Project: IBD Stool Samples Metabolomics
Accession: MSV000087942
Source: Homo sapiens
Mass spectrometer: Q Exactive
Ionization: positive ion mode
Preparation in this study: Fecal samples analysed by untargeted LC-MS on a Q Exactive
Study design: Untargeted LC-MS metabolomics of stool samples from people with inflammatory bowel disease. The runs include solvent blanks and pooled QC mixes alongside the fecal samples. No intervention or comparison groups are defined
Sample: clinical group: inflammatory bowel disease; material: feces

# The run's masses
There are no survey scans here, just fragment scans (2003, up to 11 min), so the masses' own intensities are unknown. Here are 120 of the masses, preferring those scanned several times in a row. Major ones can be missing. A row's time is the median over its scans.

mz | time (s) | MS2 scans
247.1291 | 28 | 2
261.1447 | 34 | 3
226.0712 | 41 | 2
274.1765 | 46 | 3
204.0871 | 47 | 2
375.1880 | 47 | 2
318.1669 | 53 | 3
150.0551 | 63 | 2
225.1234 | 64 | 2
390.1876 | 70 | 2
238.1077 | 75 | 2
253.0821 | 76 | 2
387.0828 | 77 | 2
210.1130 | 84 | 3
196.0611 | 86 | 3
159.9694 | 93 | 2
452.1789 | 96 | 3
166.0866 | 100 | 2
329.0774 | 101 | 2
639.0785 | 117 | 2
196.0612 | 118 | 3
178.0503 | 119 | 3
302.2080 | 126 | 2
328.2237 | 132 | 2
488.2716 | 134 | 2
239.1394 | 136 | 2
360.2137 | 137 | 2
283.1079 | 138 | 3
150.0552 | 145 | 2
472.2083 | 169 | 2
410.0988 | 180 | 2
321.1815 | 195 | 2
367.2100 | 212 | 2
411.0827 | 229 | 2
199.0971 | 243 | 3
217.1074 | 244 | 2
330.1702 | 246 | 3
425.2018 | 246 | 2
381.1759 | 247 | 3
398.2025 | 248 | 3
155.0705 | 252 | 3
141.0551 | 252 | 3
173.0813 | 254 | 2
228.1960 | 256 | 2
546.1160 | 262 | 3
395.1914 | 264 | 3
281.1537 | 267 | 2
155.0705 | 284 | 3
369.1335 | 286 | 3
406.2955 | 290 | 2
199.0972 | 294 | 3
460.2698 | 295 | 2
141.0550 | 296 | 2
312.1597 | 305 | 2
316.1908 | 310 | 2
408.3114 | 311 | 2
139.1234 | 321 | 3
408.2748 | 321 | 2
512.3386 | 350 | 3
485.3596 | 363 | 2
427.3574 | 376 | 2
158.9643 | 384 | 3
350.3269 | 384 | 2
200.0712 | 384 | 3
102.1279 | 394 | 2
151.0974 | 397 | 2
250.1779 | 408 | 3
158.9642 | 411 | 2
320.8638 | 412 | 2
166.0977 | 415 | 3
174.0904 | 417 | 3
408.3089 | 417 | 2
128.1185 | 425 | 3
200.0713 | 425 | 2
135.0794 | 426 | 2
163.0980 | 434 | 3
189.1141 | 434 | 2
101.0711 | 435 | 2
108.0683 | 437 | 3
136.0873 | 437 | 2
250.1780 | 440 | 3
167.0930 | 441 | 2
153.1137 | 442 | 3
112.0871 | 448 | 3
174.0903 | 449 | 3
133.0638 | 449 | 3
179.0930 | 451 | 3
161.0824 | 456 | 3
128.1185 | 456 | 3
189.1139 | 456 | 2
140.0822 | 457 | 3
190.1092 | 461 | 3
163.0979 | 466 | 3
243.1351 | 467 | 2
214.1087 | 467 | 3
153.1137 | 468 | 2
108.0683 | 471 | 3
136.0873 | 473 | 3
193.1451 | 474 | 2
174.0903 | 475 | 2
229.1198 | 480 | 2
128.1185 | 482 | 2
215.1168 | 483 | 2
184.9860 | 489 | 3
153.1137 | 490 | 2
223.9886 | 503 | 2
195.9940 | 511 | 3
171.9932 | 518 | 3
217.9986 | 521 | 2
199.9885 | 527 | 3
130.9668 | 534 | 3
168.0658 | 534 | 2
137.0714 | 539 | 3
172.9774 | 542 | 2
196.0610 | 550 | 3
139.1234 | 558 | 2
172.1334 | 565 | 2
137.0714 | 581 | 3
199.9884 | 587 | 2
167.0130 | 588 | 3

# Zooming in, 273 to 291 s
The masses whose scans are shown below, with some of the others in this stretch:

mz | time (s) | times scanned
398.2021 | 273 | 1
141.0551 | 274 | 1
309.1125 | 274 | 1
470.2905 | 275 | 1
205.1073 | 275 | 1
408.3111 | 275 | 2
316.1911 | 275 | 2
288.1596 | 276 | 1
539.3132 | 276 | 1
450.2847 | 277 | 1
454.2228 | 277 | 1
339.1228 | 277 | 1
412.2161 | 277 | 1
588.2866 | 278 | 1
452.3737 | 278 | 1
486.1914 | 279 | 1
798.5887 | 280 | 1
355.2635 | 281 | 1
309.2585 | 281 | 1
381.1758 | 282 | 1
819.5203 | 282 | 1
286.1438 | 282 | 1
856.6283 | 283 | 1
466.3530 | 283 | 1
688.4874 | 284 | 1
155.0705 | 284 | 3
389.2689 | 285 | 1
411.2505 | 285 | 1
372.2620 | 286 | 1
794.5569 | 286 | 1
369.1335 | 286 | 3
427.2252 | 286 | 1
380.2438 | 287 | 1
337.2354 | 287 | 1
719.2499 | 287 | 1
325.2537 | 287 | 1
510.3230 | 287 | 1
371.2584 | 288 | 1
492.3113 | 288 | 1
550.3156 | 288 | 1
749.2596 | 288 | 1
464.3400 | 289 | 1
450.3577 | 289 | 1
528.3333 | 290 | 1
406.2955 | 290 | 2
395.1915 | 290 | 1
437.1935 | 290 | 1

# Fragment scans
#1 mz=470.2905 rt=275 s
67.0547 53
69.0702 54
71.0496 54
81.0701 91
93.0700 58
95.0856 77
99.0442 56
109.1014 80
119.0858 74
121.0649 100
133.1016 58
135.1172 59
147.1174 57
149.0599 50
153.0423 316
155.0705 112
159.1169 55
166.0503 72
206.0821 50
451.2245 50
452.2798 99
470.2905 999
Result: Formula only (level 4): ion C28H40NO5+; adduct uncertain.
Peak assignments: m/z 67.0547 C5H7+; m/z 69.0702 C5H9+; m/z 71.0496 C4H7O+; m/z 81.0701 C6H9+; m/z 93.0700 C7H9+; m/z 95.0856 C7H11+; m/z 99.0442 C5H7O2+; m/z 109.1014 C8H13+; m/z 119.0858 C9H11+; m/z 121.0649 C8H9O+; m/z 133.1016 C10H13+; m/z 135.1172 C10H15+; m/z 147.1174 C11H15+; m/z 149.0599 C9H9O2+; m/z 153.0423 C7H7NO3+•; m/z 155.0705 C8H11O3+; m/z 159.1169 C12H15+; m/z 166.0503 C8H8NO3+; m/z 206.0821 C11H12NO3+; m/z 452.2798 C28H38NO4+ (loss of H2O); m/z 470.2905 precursor

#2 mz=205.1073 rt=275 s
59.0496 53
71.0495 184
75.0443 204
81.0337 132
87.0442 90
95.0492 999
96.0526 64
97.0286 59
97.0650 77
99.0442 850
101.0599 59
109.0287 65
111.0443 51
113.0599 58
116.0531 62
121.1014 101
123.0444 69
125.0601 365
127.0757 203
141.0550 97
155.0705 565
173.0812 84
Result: Ion formula C9H17O5+; adduct and structure open.
Peak assignments: m/z 59.0496 C3H7O+ (loss of C6H10O4); m/z 71.0495 C4H7O+ (loss of C5H10O4); m/z 75.0443 C3H7O2+ (loss of C6H10O3); m/z 81.0337 C5H5O+; m/z 87.0442 C4H7O2+ (loss of C5H10O3); m/z 95.0492 C6H7O+; m/z 97.0286 C5H5O2+; m/z 97.0650 C6H9O+ (loss of C3H8O4); m/z 99.0442 C5H7O2+ (loss of C4H10O3); m/z 101.0599 C5H9O2+ (loss of C4H8O3); m/z 109.0287 C6H5O2+; m/z 111.0443 C6H7O2+; m/z 113.0599 C6H9O2+ (loss of C3H8O3); m/z 123.0444 C7H7O2+; m/z 125.0601 C7H9O2+; m/z 127.0757 C7H11O2+ (loss of C2H6O3); m/z 141.0550 C7H9O3+; m/z 155.0705 C8H11O3+; m/z 173.0812 C8H13O4+ (loss of CH4O)

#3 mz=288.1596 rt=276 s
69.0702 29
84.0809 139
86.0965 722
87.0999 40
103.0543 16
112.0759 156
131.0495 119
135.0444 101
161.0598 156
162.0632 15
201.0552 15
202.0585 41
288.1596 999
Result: Tentatively Piperanine, O=C(C=CCCc1ccc2c(c1)OCO2)N1CCCCC1 or a related isomer (C17H21NO3, [M+H]+). Class: Benzodioxoles.
Peak assignments: m/z 69.0702 C5H9+; m/z 84.0809 C5H10N+; m/z 86.0965 C5H12N+; m/z 112.0759 C6H10NO+ (loss of C11H12O2); m/z 131.0495 C9H7O+ (loss of C8H15NO2); m/z 135.0444 C8H7O2+ (loss of C9H15NO); m/z 161.0598 C10H9O2+ (loss of C7H13NO); m/z 288.1596 precursor

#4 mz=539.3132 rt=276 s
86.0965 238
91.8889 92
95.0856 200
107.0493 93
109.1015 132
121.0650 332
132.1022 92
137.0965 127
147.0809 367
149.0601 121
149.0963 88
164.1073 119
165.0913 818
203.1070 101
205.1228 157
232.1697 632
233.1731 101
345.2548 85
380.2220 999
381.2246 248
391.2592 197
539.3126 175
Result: Small ions: 165.0913 C10H13O2+, 164.1073 C10H14NO+, 149.0963 C10H13O+, 137.0965 C9H13O+, 132.1022 C6H14NO2+, 121.0650 C8H9O+, 109.1015 C8H13+, 107.0493 C7H7O+, 95.0856 C7H11+, 86.0965 C5H12N+. Ranked ion formulas (unconfirmed): C31H43N2O6+ 0.08.

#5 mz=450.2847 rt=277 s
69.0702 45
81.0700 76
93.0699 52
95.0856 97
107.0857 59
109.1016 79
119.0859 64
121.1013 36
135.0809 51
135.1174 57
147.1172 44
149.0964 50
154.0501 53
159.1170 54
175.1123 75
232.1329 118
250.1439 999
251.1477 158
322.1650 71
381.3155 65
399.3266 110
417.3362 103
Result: Ion formula probably C25H40NO6+.
Peak assignments: m/z 69.0702 C5H9+; m/z 81.0700 C6H9+; m/z 93.0699 C7H9+; m/z 95.0856 C7H11+; m/z 107.0857 C8H11+; m/z 109.1016 C8H13+; m/z 119.0859 C9H11+; m/z 135.0809 C9H11O+; m/z 135.1174 C10H15+; m/z 147.1172 C11H15+; m/z 149.0964 C10H13O+; m/z 154.0501 C7H8NO3+; m/z 159.1170 C12H15+; m/z 175.1123 C12H15O+; m/z 232.1329 C14H18NO2+; m/z 250.1439 C14H20NO3+; m/z 322.1650 C17H24NO5+ (loss of C8H16O)

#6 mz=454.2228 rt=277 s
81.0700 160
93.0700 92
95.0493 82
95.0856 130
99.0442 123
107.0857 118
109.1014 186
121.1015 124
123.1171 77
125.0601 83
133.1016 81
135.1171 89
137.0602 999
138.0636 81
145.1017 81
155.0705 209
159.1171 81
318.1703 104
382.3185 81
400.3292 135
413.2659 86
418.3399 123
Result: Ion formula probably C26H32NO6+.
Peak assignments: m/z 81.0700 C6H9+; m/z 93.0700 C7H9+; m/z 95.0493 C6H7O+; m/z 95.0856 C7H11+; m/z 99.0442 C5H7O2+; m/z 107.0857 C8H11+; m/z 109.1014 C8H13+; m/z 121.1015 C9H13+; m/z 123.1171 C9H15+; m/z 125.0601 C7H9O2+; m/z 133.1016 C10H13+; m/z 135.1171 C10H15+; m/z 137.0602 C8H9O2+; m/z 145.1017 C11H13+; m/z 155.0705 C8H11O3+; m/z 159.1171 C12H15+; m/z 318.1703 C18H24NO4+ (loss of C8H8O2)

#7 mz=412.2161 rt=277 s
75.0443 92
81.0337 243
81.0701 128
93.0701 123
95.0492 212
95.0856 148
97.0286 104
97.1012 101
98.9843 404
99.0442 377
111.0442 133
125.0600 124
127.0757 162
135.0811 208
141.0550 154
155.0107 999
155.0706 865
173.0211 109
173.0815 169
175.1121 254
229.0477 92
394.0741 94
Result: Small ions: 173.0815 C8H13O4+, 155.0706 C8H11O3+, 141.0550 C7H9O3+, 135.0811 C9H11O+, 127.0757 C7H11O2+, 125.0600 C7H9O2+, 111.0442 C6H7O2+, 99.0442 C5H7O2+, 97.1012 C7H13+, 97.0286 C5H5O2+, 95.0856 C7H11+, 95.0492 C6H7O+, 93.0701 C7H9+, 81.0701 C6H9+, 81.0337 C5H5O+, 75.0443 C3H7O2+.

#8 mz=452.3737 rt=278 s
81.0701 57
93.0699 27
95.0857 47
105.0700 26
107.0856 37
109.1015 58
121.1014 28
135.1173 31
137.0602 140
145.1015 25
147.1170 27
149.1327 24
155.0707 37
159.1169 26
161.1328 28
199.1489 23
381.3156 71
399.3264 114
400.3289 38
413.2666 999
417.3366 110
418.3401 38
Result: Ion formula probably C27H50NO4+. Much of the strong signal is not assigned to this ion.

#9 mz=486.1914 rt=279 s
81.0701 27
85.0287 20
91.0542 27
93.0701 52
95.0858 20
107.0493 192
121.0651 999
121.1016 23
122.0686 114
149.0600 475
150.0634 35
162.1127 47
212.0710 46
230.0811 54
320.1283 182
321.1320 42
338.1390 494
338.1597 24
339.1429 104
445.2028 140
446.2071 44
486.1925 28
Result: Ion formula probably C29H28NO6+.
Peak assignments: m/z 93.0701 C7H9+; m/z 107.0493 C7H7O+; m/z 121.0651 C8H9O+; m/z 149.0600 C9H9O2+; m/z 162.1127 C7H16NO3+; m/z 212.0710 C13H10NO2+; m/z 230.0811 C13H12NO3+; m/z 320.1283 C20H18NO3+ (loss of C9H10O3); m/z 338.1390 C20H20NO4+ (loss of C9H8O2); m/z 486.1925 precursor
Chance of each structure for C29H27NO6 [M+H]+: COc1ccc(COC(=O)C2=C(C)NC3=C(C(=O)CCC3)C2c2coc3ccc(C)cc3c2=O)cc1 14%; something else 86%

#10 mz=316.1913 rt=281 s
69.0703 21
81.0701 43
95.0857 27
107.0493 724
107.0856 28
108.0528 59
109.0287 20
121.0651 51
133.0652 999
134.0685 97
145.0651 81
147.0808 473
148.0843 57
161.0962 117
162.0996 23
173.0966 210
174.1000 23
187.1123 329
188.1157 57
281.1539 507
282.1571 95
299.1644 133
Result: Likely formula C19H22O3 ([M+NH4]+, ion C19H26NO3+).
Peak assignments: m/z 81.0701 C6H9+; m/z 107.0493 C7H7O+; m/z 121.0651 C8H9O+ (loss of C11H17NO2); m/z 133.0652 C9H9O+ (loss of C10H17NO2); m/z 145.0651 C10H9O+ (loss of C9H17NO2); m/z 147.0808 C10H11O+ (loss of C9H15NO2); m/z 161.0962 C11H13O+ (loss of C8H13NO2); m/z 173.0966 C12H13O+ (loss of C7H13NO2); m/z 187.1123 C13H15O+ (loss of C6H11NO2); m/z 281.1539 C19H21O2+ (loss of H2O + NH3); m/z 299.1644 C19H23O3+ (loss of NH3)
Chance of each structure for C19H22O3 [M+NH4]+: 1,7-bis(3-hydroxyphenyl)heptan-3-one, O=C(CCCCc1cccc(O)c1)CCc1cccc(O)c1 26%; 1,7-bis(3-hydroxyphenyl)heptan-4-one, O=C(CCCc1cccc(O)c1)CCCc1cccc(O)c1 4%; something else 70%

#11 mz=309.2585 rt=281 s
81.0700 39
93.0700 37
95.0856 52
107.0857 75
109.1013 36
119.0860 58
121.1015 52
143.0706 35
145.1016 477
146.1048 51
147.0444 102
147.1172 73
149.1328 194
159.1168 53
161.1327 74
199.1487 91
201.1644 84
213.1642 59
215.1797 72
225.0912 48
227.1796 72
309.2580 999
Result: Ranked ion formulas (unconfirmed): C23H33+ 0.55. Under C23H33+: fragment formulas: 227.1796 C17H23+, 215.1797 C16H23+, 213.1642 C16H21+, 201.1644 C15H21+, 199.1487 C15H19+, 161.1327 C12H17+, 159.1168 C12H15+, 149.1328 C11H17+, 147.1172 C11H15+, 145.1016 C11H13+, 121.1015 C9H13+, 119.0860 C9H11+, 109.1013 C8H13+, 107.0857 C8H11+, 95.0856 C7H11+, 93.0700 C7H9+, 81.0700 C6H9+.

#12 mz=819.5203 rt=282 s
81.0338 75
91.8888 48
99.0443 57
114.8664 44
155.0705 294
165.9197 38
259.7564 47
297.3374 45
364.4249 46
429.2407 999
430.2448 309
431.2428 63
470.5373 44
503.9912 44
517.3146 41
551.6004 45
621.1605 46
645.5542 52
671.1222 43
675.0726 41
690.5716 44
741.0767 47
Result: Small ions: 155.0705 C8H11O3+, 99.0443 C5H7O2+, 81.0338 C5H5O+.

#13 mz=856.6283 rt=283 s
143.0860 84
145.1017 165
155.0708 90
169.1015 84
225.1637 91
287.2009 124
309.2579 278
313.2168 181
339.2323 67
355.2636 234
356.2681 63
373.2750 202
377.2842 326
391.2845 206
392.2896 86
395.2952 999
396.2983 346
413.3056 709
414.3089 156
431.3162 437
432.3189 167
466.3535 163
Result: Small ions: 169.1015 C13H13+, 155.0708 C8H11O3+, 145.1017 C11H13+, 143.0860 C11H11+.

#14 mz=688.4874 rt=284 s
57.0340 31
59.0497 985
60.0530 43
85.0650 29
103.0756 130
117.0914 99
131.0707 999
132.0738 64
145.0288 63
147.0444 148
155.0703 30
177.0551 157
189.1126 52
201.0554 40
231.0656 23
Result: Likely formula C33H66O13 ([M+NH4]+, ion C33H70NO13+). Class: Organooxygen compounds.
Peak assignments: m/z 59.0497 C3H7O+; m/z 103.0756 C5H11O2+; m/z 117.0914 C6H13O2+; m/z 131.0707 C6H11O3+; m/z 145.0288 C9H5O2+; m/z 147.0444 C9H7O2+; m/z 177.0551 C10H9O3+; m/z 189.1126 C9H17O4+
Chance of each structure for C33H66O13 [M+NH4]+: CC(O)COC(C)COC(C)COC(C)COC(C)COC(C)COC(C)COC(C)COC(C)COC(C)COC(C)C(=O)O (in silico) 10%; CC(O)COC(C)COC(C)COC(C)COC(C)COC(C)COC(C)COC(C)COC(C)COC(C)COCCC(=O)O 8%; something else 82%

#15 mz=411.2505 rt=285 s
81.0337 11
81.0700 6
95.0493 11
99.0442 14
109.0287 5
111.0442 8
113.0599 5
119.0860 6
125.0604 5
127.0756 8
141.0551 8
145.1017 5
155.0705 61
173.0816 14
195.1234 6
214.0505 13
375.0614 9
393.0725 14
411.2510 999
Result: Ion formula probably C24H36NaO4+. A better scan would help confirm this.
Peak assignments: m/z 81.0337 C5H5O+; m/z 81.0700 C6H9+; m/z 95.0493 C6H7O+; m/z 99.0442 C5H7O2+; m/z 109.0287 C6H5O2+; m/z 111.0442 C6H7O2+; m/z 113.0599 C6H9O2+; m/z 119.0860 C9H11+; m/z 125.0604 C7H9O2+; m/z 127.0756 C7H11O2+; m/z 141.0551 C7H9O3+; m/z 145.1017 C11H13+; m/z 155.0705 C8H11O3+; m/z 173.0816 C8H13O4+; m/z 411.2510 precursor
Chance of each structure for C24H36O4 [M+Na]+: 3,12-Diketocholanic acid, CC(CCC(=O)O)C1CCC2C3CCC4CC(=O)CCC4(C)C3CC(=O)C12C 7%; 7alpha-hydroxy-3-oxochol-4-en-24-oate, CC(CCC(=O)O)C1CCC2C3C(O)CC4=CC(=O)CCC4(C)C3CCC12C 5%; something else 88%

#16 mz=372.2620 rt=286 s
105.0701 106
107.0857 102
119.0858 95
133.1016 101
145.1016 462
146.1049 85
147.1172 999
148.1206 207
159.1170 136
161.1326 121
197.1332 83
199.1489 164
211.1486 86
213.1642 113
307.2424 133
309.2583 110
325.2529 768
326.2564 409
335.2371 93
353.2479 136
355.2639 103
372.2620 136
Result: Ion formula C24H35O3+; adduct and structure open. The selected precursor is its M+1 isotope peak.

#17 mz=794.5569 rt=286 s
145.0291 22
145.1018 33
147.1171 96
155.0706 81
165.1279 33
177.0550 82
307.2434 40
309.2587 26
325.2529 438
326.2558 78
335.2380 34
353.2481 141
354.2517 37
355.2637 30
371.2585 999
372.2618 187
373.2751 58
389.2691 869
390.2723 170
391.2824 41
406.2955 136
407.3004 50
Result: Ion formula probably C48H76NO8+. Another ion of the same compound would help confirm this.
Peak assignments: m/z 147.1171 C11H15+; m/z 155.0706 C8H11O3+; m/z 177.0550 C10H9O3+; m/z 325.2529 C23H33O+; m/z 353.2481 C24H33O2+; m/z 371.2585 C24H35O3+; m/z 373.2751 C24H37O3+; m/z 389.2691 C24H37O4+; m/z 406.2955 C24H40NO4+

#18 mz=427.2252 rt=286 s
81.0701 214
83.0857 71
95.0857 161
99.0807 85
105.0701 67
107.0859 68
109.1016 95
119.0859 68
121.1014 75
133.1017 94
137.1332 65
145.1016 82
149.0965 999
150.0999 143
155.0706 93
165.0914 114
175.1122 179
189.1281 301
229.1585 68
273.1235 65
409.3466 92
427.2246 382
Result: Likely formula C24H36O4 ([M+K]+, ion C24H36KO4+). Class: Steroids and steroid derivatives. Another ion of the same compound would help confirm this.
Peak assignments: m/z 81.0701 C6H9+; m/z 83.0857 C6H11+; m/z 95.0857 C7H11+; m/z 99.0807 C6H11O+; m/z 105.0701 C8H9+; m/z 107.0859 C8H11+; m/z 109.1016 C8H13+; m/z 119.0859 C9H11+; m/z 121.1014 C9H13+; m/z 133.1017 C10H13+; m/z 137.1332 C10H17+; m/z 145.1016 C11H13+; m/z 149.0965 C10H13O+; m/z 155.0706 C8H11O3+; m/z 165.0914 C10H13O2+; m/z 175.1122 C12H15O+; m/z 189.1281 C13H17O+; m/z 229.1585 C16H21O+ (loss of C8H15KO3); m/z 427.2246 precursor

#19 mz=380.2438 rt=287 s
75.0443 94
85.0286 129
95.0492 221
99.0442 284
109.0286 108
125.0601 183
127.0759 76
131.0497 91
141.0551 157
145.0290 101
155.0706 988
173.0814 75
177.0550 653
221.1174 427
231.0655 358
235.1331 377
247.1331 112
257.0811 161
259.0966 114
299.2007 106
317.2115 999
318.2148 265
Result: Likely formula C21H30O5 ([M+NH4]+, ion C21H34NO5+). Class: Prenol lipids.
Peak assignments: m/z 75.0443 C3H7O2+; m/z 85.0286 C4H5O2+; m/z 95.0492 C6H7O+; m/z 99.0442 C5H7O2+; m/z 109.0286 C6H5O2+; m/z 125.0601 C7H9O2+; m/z 127.0759 C7H11O2+; m/z 131.0497 C9H7O+; m/z 141.0551 C7H9O3+; m/z 145.0290 C9H5O2+; m/z 155.0706 C8H11O3+; m/z 173.0814 C8H13O4+; m/z 177.0550 C10H9O3+; m/z 221.1174 C13H17O3+ (loss of C8H17NO2); m/z 235.1331 C14H19O3+ (loss of C7H15NO2); m/z 247.1331 C15H19O3+ (loss of C6H15NO2); m/z 299.2007 C20H27O2+; m/z 317.2115 C20H29O3+ (loss of CH5NO2)

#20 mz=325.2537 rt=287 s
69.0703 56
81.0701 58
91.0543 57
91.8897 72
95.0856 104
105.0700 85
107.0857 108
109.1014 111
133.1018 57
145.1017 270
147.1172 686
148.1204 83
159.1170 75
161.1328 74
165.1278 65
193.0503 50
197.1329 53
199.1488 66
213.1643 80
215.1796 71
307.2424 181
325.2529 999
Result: Ion formula C23H33O+; adduct and structure open.
Peak assignments: m/z 69.0703 C5H9+; m/z 81.0701 C6H9+; m/z 91.0543 C7H7+; m/z 95.0856 C7H11+; m/z 105.0700 C8H9+; m/z 107.0857 C8H11+; m/z 109.1014 C8H13+; m/z 133.1018 C10H13+ (loss of C13H20O); m/z 145.1017 C11H13+ (loss of C12H20O); m/z 147.1172 C11H15+ (loss of C12H18O); m/z 159.1170 C12H15+ (loss of C11H18O); m/z 161.1328 C12H17+ (loss of C11H16O); m/z 165.1278 C11H17O+ (loss of C12H16); m/z 197.1329 C15H17+ (loss of C8H16O); m/z 199.1488 C15H19+ (loss of C8H14O); m/z 213.1643 C16H21+ (loss of C7H12O); m/z 215.1796 C16H23+ (loss of C7H10O); m/z 307.2424 C23H31+ (loss of H2O); m/z 325.2529 precursor

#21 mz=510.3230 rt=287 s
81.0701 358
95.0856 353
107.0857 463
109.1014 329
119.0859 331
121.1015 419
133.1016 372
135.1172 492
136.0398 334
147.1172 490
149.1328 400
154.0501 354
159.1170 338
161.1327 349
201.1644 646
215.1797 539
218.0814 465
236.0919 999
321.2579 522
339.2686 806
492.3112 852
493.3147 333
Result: Ion formula probably C31H44NO5+.
Peak assignments: m/z 81.0701 C6H9+; m/z 95.0856 C7H11+; m/z 107.0857 C8H11+; m/z 109.1014 C8H13+; m/z 119.0859 C9H11+; m/z 121.1015 C9H13+; m/z 133.1016 C10H13+; m/z 135.1172 C10H15+; m/z 136.0398 C7H6NO2+; m/z 147.1172 C11H15+; m/z 149.1328 C11H17+; m/z 154.0501 C7H8NO3+; m/z 159.1170 C12H15+; m/z 161.1327 C12H17+; m/z 201.1644 C15H21+; m/z 215.1797 C16H23+; m/z 218.0814 C12H12NO3+; m/z 236.0919 C12H14NO4+; m/z 321.2579 C24H33+ (loss of C7H11NO5); m/z 339.2686 C24H35O+ (loss of C7H9NO4); m/z 492.3112 C31H42NO4+ (loss of H2O)

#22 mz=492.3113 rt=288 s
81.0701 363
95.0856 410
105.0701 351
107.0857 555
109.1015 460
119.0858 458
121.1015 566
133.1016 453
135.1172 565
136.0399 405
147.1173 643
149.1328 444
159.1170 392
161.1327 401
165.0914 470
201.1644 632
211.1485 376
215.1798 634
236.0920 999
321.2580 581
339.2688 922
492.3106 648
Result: Ion formula probably C31H42NO4+. Class: Steroids and steroid derivatives.
Peak assignments: m/z 81.0701 C6H9+; m/z 95.0856 C7H11+; m/z 105.0701 C8H9+; m/z 107.0857 C8H11+; m/z 109.1015 C8H13+; m/z 119.0858 C9H11+; m/z 121.1015 C9H13+; m/z 133.1016 C10H13+; m/z 135.1172 C10H15+; m/z 136.0399 C7H6NO2+; m/z 147.1173 C11H15+; m/z 149.1328 C11H17+; m/z 159.1170 C12H15+; m/z 161.1327 C12H17+; m/z 165.0914 C10H13O2+; m/z 201.1644 C15H21+; m/z 211.1485 C16H19+; m/z 215.1798 C16H23+; m/z 236.0920 C12H14NO4+; m/z 321.2580 C24H33+ (loss of C7H9NO4); m/z 339.2688 C24H35O+ (loss of C7H7NO3); m/z 492.3106 precursor

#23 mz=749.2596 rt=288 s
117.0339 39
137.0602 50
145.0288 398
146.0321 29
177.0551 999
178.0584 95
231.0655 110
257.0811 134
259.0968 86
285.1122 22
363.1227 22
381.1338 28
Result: Ion formula probably C43H41O12+.
Peak assignments: m/z 137.0602 C8H9O2+; m/z 145.0288 C9H5O2+; m/z 177.0551 C10H9O3+; m/z 231.0655 C13H11O4+; m/z 257.0811 C15H13O4+; m/z 259.0968 C15H15O4+

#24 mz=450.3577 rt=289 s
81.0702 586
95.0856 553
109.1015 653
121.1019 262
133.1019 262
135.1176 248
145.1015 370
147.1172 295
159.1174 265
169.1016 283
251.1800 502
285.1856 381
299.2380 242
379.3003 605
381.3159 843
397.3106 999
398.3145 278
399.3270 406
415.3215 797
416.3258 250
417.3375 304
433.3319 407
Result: Ion formula C27H48NO4+; adduct and structure open.
Peak assignments: m/z 81.0702 C6H9+; m/z 95.0856 C7H11+; m/z 109.1015 C8H13+; m/z 121.1019 C9H13+; m/z 133.1019 C10H13+; m/z 135.1176 C10H15+; m/z 145.1015 C11H13+; m/z 147.1172 C11H15+; m/z 159.1174 C12H15+; m/z 169.1016 C13H13+; m/z 379.3003 C27H39O+; m/z 397.3106 C27H41O2+ (loss of 2 H2O + NH3); m/z 415.3215 C27H43O3+ (loss of H2O + NH3); m/z 433.3319 C27H45O4+ (loss of NH3)

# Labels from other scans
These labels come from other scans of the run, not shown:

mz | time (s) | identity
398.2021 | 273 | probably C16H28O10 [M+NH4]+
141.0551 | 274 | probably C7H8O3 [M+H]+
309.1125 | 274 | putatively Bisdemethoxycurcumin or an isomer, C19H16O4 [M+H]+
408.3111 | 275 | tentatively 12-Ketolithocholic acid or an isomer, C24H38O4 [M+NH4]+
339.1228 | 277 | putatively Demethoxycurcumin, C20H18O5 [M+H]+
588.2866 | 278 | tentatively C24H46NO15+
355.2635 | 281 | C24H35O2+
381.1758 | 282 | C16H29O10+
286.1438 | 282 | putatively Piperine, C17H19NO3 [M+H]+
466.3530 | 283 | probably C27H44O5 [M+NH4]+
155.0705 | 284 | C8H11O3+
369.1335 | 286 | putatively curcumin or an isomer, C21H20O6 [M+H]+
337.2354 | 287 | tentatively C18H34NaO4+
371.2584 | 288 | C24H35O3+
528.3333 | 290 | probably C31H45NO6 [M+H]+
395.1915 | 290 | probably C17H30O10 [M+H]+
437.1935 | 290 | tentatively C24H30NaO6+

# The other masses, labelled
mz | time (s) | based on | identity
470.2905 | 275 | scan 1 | C28H40NO5+
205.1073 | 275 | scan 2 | C9H17O5+
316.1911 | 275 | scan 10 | probably C19H22O3 [M+NH4]+
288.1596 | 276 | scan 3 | tentatively Piperanine or an isomer, C17H21NO3 [M+H]+
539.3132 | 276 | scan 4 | unknown
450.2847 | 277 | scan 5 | tentatively C25H40NO6+
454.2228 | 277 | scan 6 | tentatively C26H32NO6+
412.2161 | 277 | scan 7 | unknown
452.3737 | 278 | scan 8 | tentatively C27H50NO4+ (the spectrum may be mixed)
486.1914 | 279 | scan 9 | tentatively C29H28NO6+
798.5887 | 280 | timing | probably [2M+NH4]+ of the molecule that gives 408.3111 (tentatively 12-Ketolithocholic acid or an isomer)
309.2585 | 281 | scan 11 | unknown
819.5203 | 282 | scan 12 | unknown
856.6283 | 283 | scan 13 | unknown
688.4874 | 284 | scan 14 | probably C33H66O13 [M+NH4]+
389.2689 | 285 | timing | probably [M+H]+ of the molecule that gives 427.2252 (C24H36O4)
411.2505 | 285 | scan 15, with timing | probably [M+Na]+ of the molecule that gives 427.2252 (C24H36O4)
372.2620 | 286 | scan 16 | perhaps an isotope peak of C24H35O3+
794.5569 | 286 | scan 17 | tentatively C48H76NO8+
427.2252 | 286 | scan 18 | probably C24H36O4 [M+K]+
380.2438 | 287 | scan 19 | probably C21H30O5 [M+NH4]+
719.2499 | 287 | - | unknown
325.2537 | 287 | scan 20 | C23H33O+
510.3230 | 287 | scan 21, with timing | probably [M+H-H2O]+ of the molecule that gives 528.3333 (C31H45NO6)
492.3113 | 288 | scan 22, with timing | probably [M+H-2H2O]+ of the molecule that gives 528.3333 (C31H45NO6)
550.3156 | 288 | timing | probably [M+Na]+ of the molecule that gives 528.3333 (C31H45NO6)
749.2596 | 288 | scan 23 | tentatively C43H41O12+
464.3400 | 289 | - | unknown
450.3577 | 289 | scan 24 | C27H48NO4+
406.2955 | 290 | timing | probably [M+NH4]+ of the molecule that gives 427.2252 (C24H36O4)

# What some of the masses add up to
- At 275 s, 2 masses probably come from one molecule, tentatively 12-Ketolithocholic acid or an isomer (C24H38O4): 408.3111 [M+NH4]+ and 798.5887 [2M+NH4]+.
- At 286 s, 4 masses probably come from one molecule, C24H36O4: 427.2252 [M+K]+, 389.2689 [M+H]+, 411.2505 [M+Na]+ and 406.2955 [M+NH4]+.
- At 290 s, 4 masses probably come from one molecule, C31H45NO6: 528.3333 [M+H]+, 550.3156 [M+Na]+, 510.3230 [M+H-H2O]+ and 492.3113 [M+H-2H2O]+.